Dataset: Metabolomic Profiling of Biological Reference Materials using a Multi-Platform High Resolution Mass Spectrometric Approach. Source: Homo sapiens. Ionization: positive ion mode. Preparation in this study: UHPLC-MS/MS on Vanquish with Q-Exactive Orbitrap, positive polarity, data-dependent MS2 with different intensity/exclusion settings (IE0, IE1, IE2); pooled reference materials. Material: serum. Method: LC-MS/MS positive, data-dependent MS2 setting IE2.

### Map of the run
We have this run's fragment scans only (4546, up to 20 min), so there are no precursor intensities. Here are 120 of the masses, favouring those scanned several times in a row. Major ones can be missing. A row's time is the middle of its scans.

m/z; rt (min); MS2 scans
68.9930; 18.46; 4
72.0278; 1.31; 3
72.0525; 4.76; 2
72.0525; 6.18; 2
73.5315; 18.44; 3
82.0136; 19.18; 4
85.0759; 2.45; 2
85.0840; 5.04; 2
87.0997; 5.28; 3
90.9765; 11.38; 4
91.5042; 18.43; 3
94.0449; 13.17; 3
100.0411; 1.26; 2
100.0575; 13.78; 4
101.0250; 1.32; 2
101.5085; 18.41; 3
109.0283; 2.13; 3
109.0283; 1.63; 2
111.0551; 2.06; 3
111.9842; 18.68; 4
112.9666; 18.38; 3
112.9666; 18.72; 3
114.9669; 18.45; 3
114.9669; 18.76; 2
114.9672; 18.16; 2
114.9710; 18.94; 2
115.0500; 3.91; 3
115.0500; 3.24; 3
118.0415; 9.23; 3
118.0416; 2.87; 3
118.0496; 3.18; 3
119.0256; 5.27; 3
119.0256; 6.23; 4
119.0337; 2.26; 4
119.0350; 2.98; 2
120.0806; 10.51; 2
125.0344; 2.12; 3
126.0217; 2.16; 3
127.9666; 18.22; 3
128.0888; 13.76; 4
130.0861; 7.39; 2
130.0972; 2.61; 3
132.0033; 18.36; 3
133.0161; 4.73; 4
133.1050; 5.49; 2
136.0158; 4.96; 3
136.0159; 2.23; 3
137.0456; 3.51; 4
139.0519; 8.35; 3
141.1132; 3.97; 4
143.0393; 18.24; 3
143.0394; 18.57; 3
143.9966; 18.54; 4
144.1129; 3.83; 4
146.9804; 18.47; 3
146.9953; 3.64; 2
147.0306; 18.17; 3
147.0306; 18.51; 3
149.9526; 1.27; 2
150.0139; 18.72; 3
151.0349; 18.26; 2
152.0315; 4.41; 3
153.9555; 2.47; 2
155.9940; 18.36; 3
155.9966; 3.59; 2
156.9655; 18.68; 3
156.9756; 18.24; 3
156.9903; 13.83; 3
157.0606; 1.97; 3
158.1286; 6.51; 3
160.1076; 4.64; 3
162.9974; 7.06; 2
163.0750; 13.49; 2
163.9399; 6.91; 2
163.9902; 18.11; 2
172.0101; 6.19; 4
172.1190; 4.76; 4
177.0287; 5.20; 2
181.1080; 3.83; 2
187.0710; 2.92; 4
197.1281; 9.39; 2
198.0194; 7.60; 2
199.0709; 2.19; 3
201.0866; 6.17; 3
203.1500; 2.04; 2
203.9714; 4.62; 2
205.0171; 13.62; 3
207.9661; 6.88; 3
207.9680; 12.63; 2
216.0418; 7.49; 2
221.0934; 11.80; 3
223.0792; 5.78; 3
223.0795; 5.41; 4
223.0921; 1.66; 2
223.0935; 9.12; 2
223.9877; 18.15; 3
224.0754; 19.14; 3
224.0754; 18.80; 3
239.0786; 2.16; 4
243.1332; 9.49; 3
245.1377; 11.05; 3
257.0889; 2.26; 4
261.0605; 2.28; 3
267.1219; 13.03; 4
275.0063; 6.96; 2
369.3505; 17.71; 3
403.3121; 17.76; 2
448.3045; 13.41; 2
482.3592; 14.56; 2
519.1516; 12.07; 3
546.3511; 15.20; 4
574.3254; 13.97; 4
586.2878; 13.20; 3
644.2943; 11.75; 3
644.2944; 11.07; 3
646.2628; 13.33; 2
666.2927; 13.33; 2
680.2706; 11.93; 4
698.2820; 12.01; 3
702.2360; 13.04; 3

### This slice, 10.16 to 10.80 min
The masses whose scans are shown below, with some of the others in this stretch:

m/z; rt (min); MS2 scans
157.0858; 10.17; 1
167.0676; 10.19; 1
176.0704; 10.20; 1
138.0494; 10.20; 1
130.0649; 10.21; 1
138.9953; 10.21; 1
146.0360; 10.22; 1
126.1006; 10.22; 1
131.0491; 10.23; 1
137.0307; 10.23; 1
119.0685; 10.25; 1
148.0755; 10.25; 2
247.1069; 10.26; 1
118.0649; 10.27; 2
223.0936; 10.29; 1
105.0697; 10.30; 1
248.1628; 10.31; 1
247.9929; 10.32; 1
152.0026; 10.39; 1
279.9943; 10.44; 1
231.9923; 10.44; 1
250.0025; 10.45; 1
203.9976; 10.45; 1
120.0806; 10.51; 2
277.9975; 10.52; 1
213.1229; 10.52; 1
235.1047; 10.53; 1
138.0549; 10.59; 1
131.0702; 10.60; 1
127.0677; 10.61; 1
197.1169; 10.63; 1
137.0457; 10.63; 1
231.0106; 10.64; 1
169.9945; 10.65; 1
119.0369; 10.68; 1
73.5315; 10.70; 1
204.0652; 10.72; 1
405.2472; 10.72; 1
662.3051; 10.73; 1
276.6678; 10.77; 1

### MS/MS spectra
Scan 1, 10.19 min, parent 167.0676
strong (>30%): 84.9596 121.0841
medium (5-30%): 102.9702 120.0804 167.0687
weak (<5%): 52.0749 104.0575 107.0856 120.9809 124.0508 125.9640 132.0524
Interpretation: Likely inorganic or metal-containing ion. This scan alone may not settle the call.

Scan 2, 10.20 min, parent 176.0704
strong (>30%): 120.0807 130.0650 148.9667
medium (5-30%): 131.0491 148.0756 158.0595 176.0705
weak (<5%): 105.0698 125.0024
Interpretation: The ion is C10H10NO2+.

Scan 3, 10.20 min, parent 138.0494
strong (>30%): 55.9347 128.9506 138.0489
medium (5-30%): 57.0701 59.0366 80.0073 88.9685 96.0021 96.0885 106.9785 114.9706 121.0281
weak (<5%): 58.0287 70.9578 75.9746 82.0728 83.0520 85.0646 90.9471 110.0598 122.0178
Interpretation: Formula: undetermined. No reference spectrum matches.

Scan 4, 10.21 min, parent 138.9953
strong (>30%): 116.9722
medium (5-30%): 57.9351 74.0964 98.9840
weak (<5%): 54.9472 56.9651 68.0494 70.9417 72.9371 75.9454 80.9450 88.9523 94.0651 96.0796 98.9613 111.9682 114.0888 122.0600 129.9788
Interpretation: Likely inorganic or metal-containing ion.

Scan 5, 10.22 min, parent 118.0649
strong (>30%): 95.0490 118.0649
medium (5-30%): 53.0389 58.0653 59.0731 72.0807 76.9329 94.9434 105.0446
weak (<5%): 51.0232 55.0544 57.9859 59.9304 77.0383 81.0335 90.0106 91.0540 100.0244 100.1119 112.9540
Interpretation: The ion is C8H8N+.

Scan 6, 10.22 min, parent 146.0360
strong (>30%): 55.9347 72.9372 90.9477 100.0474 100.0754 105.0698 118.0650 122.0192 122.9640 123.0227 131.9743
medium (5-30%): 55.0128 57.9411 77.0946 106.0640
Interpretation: Formula: undetermined. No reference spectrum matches.

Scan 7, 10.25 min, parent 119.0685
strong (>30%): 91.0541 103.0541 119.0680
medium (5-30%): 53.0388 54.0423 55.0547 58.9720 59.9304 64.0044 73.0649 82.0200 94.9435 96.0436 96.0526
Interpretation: Low-mass fragments fit 73.0649 C4H9O+. Formula: undetermined. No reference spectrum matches.

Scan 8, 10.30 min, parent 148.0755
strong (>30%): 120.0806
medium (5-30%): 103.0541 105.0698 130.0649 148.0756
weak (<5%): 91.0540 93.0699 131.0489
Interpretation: The ion is C9H10NO+.
Peak assignments:
  148.0756 C9H10NO+ precursor
  130.0649 C9H8N+ (H2O lost)
  120.0806 C8H10N+ (CO lost)
  105.0698 C8H9+ (HNCO lost)
  103.0541 C8H7+ (CH3NO lost)
  93.0699 C7H9+ (C2HNO lost)
Structure candidates for C9H11NO2 [M+H-H2O]+, most likely first:
  0.18 Phenylalanine, NC(Cc1ccccc1)C(=O)O
  0.82 other

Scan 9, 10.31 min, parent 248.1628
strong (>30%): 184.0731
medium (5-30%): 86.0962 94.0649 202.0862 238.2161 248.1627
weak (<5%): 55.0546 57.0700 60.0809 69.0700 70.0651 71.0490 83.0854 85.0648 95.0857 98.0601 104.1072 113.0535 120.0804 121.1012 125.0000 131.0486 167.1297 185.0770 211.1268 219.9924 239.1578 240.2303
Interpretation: Low-mass fragments fit 94.0649 C6H8N+, 86.0962 C5H12N+. Formula: undetermined. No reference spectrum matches.

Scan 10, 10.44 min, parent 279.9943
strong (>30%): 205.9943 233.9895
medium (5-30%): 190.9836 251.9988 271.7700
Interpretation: Neutral losses: CO to 251.9988, CH2O2 to 233.9895, C2H2O3 to 205.9943. Formula: undetermined. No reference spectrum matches.

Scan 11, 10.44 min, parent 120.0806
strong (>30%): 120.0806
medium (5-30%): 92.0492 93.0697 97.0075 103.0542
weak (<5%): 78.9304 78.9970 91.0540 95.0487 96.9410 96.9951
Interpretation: The ion is C8H10N+.
Peak assignments:
  120.0806 C8H10N+ precursor
  103.0542 C8H7+ (NH3 lost)
  93.0697 C7H9+ (HCN lost)
  92.0492 C6H6N+ (C2H4 lost)
  91.0540 C7H7+ (CH3N lost)

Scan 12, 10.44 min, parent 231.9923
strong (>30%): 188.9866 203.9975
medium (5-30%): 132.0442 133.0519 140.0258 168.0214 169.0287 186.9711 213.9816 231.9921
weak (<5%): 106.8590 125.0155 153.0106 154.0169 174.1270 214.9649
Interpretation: Likely formula C9H7Cl2NO2 ([M+H]+, ion C9H8Cl2NO2+).
Peak assignments:
  231.9921 C9H8Cl2NO2+ precursor
  213.9816 C9H6Cl2NO+ (H2O lost)
  203.9975 C8H8Cl2NO+ (CO lost)
  188.9866 C8H7Cl2O+ (HNCO lost)
  186.9711 C8H5Cl2O+ (CH3NO lost)
  169.0287 C8H8ClNO+•
  168.0214 C8H7ClNO+ (CHClO lost)
  140.0258 C7H7ClN+ (C2HClO2 lost)
  133.0519 C8H7NO+•
  132.0442 C8H6NO+ (CH2Cl2O lost)
Structure candidates, most likely first:
  0.15 5,7-dichloro-6-hydroxy-3,4-dihydro-2H-isoquinolin-1-one, O=C1NCCc2c1cc(Cl)c(O)c2Cl as [M+H]+
  0.06 O=C1NCCc2cc(Cl)c(O)c(Cl)c21 as [M+H]+ (in silico)
  0.04 NC(Cc1cc(Cl)c(O)c(Cl)c1)C(=O)O as [M+H-H2O]+
  0.75 other

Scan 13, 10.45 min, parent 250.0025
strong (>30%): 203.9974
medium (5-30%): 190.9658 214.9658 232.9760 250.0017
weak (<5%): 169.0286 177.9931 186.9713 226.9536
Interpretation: [M+H]+ of C9H9Cl2NO3; a weak lead is NC(Cc1cc(Cl)c(O)c(Cl)c1)C(=O)O or something close to it. Class: Carboxylic acids and derivatives.
Peak assignments:
  250.0017 C9H10Cl2NO3+ precursor
  232.9760 C9H7Cl2O3+ (NH3 lost)
  214.9658 C9H5Cl2O2+ (H2O + NH3 lost)
  203.9974 C8H8Cl2NO+ (CH2O2 lost)
  190.9658 C7H5Cl2O2+ (C2H5NO lost)
Structure candidates for C9H9Cl2NO3 [M+H]+, most likely first:
  0.40 NC(Cc1cc(Cl)c(O)c(Cl)c1)C(=O)O
  0.05 2-amino-3-(2,6-dichloro-4-hydroxyphenyl)propanoic acid, NC(Cc1c(Cl)cc(O)cc1Cl)C(=O)O
  0.55 other

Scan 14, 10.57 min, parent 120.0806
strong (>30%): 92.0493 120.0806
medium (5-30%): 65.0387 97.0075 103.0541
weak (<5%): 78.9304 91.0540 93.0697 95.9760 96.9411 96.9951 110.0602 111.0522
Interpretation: The ion is C8H10N+.
Peak assignments:
  120.0806 C8H10N+ precursor
  103.0541 C8H7+ (NH3 lost)
  93.0697 C7H9+ (HCN lost)
  92.0493 C6H6N+ (C2H4 lost)
  65.0387 C5H5+ (C3H5N lost)

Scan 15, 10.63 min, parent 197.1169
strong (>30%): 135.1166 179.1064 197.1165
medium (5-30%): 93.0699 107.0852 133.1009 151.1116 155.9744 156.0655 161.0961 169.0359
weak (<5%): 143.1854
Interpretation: C11H16O3, [M+H]+: Loliolide or an isomer (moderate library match). CC1(C)CC(O)CC2(C)OC(=O)C=C12. Compound class: Organoheterocyclic compounds > Benzofurans.
Peak assignments:
  197.1165 C11H17O3+ precursor
  179.1064 C11H15O2+ (H2O lost)
  161.0961 C11H13O+ (2 H2O lost)
  151.1116 C10H15O+ (CH2O2 lost)
  135.1166 C10H15+ (CH2O3 lost)
  133.1009 C10H13+ (CH2O2 + H2O lost)
  107.0852 C8H11+ (C3H6O3 lost)
  93.0699 C7H9+ (C4H8O3 lost)

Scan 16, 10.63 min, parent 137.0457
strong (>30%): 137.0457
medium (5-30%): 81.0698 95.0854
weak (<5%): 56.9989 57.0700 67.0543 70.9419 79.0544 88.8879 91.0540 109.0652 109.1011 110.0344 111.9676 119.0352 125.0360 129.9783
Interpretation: Likely formula C5H4N4O ([M+H]+, ion C5H5N4O+).

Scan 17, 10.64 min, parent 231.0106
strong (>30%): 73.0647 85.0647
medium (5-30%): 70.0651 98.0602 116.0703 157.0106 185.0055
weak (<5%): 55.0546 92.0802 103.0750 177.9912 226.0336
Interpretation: Neutral losses: CH2O2 to 185.0055, C2H2O3 to 157.0106. Formula: undetermined. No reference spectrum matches.

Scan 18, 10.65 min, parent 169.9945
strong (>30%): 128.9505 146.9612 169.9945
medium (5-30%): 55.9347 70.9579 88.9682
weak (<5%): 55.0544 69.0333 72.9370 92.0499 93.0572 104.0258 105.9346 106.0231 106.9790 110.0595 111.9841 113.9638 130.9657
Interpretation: Likely inorganic or metal-containing ion.

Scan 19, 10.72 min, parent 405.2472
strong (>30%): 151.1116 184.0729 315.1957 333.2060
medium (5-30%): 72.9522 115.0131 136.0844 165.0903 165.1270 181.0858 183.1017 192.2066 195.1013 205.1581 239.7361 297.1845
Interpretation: Low-mass fragments fit 165.1270 C11H17O+, 151.1116 C10H15O+. Formula: undetermined. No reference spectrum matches.

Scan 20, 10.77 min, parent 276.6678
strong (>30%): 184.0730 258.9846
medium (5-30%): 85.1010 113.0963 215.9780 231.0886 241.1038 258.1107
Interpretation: Formula: undetermined. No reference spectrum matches.

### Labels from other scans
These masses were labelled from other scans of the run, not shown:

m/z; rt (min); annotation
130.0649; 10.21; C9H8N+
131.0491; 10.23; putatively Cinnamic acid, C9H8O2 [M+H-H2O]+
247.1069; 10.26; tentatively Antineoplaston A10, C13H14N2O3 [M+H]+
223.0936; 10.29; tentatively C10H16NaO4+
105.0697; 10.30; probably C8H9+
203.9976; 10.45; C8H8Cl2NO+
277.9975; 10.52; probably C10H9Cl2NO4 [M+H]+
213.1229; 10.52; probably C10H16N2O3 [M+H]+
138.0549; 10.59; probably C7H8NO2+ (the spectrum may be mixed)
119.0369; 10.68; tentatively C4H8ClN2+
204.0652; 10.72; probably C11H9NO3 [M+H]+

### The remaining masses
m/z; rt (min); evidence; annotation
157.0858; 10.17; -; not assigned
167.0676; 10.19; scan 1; probably an inorganic or metal-containing ion
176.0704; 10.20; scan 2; probably C10H10NO2+
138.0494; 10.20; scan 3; not assigned
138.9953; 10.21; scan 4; probably an inorganic or metal-containing ion
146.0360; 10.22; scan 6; not assigned
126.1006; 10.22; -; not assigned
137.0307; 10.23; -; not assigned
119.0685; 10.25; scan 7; not assigned
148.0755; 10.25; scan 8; C9H10NO+
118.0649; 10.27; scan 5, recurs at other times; probably C8H8N+ (perhaps background, or a peak's tail)
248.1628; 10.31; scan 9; not assigned
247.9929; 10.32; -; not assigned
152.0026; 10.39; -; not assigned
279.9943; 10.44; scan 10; not assigned
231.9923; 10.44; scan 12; probably C9H7Cl2NO2 [M+H]+
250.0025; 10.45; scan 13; tentatively NC(Cc1cc(Cl)c(O)c(Cl)c1)C(=O)O or an isomer, C9H9Cl2NO3 [M+H]+
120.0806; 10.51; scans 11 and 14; C8H10N+
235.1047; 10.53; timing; probably [M+Na]+ of the molecule that gives 213.1229 (C10H16N2O3)
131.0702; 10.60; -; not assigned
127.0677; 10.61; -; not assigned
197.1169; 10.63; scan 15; tentatively Loliolide or an isomer, C11H16O3 [M+H]+
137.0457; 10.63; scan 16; probably C5H4N4O [M+H]+
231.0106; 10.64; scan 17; not assigned
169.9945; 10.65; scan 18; probably an inorganic or metal-containing ion
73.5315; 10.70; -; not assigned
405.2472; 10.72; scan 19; not assigned
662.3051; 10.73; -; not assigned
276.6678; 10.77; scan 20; not assigned

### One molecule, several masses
- At 10.52 min, 2 masses probably come from one molecule, C10H16N2O3: 213.1229 [M+H]+ and 235.1047 [M+Na]+.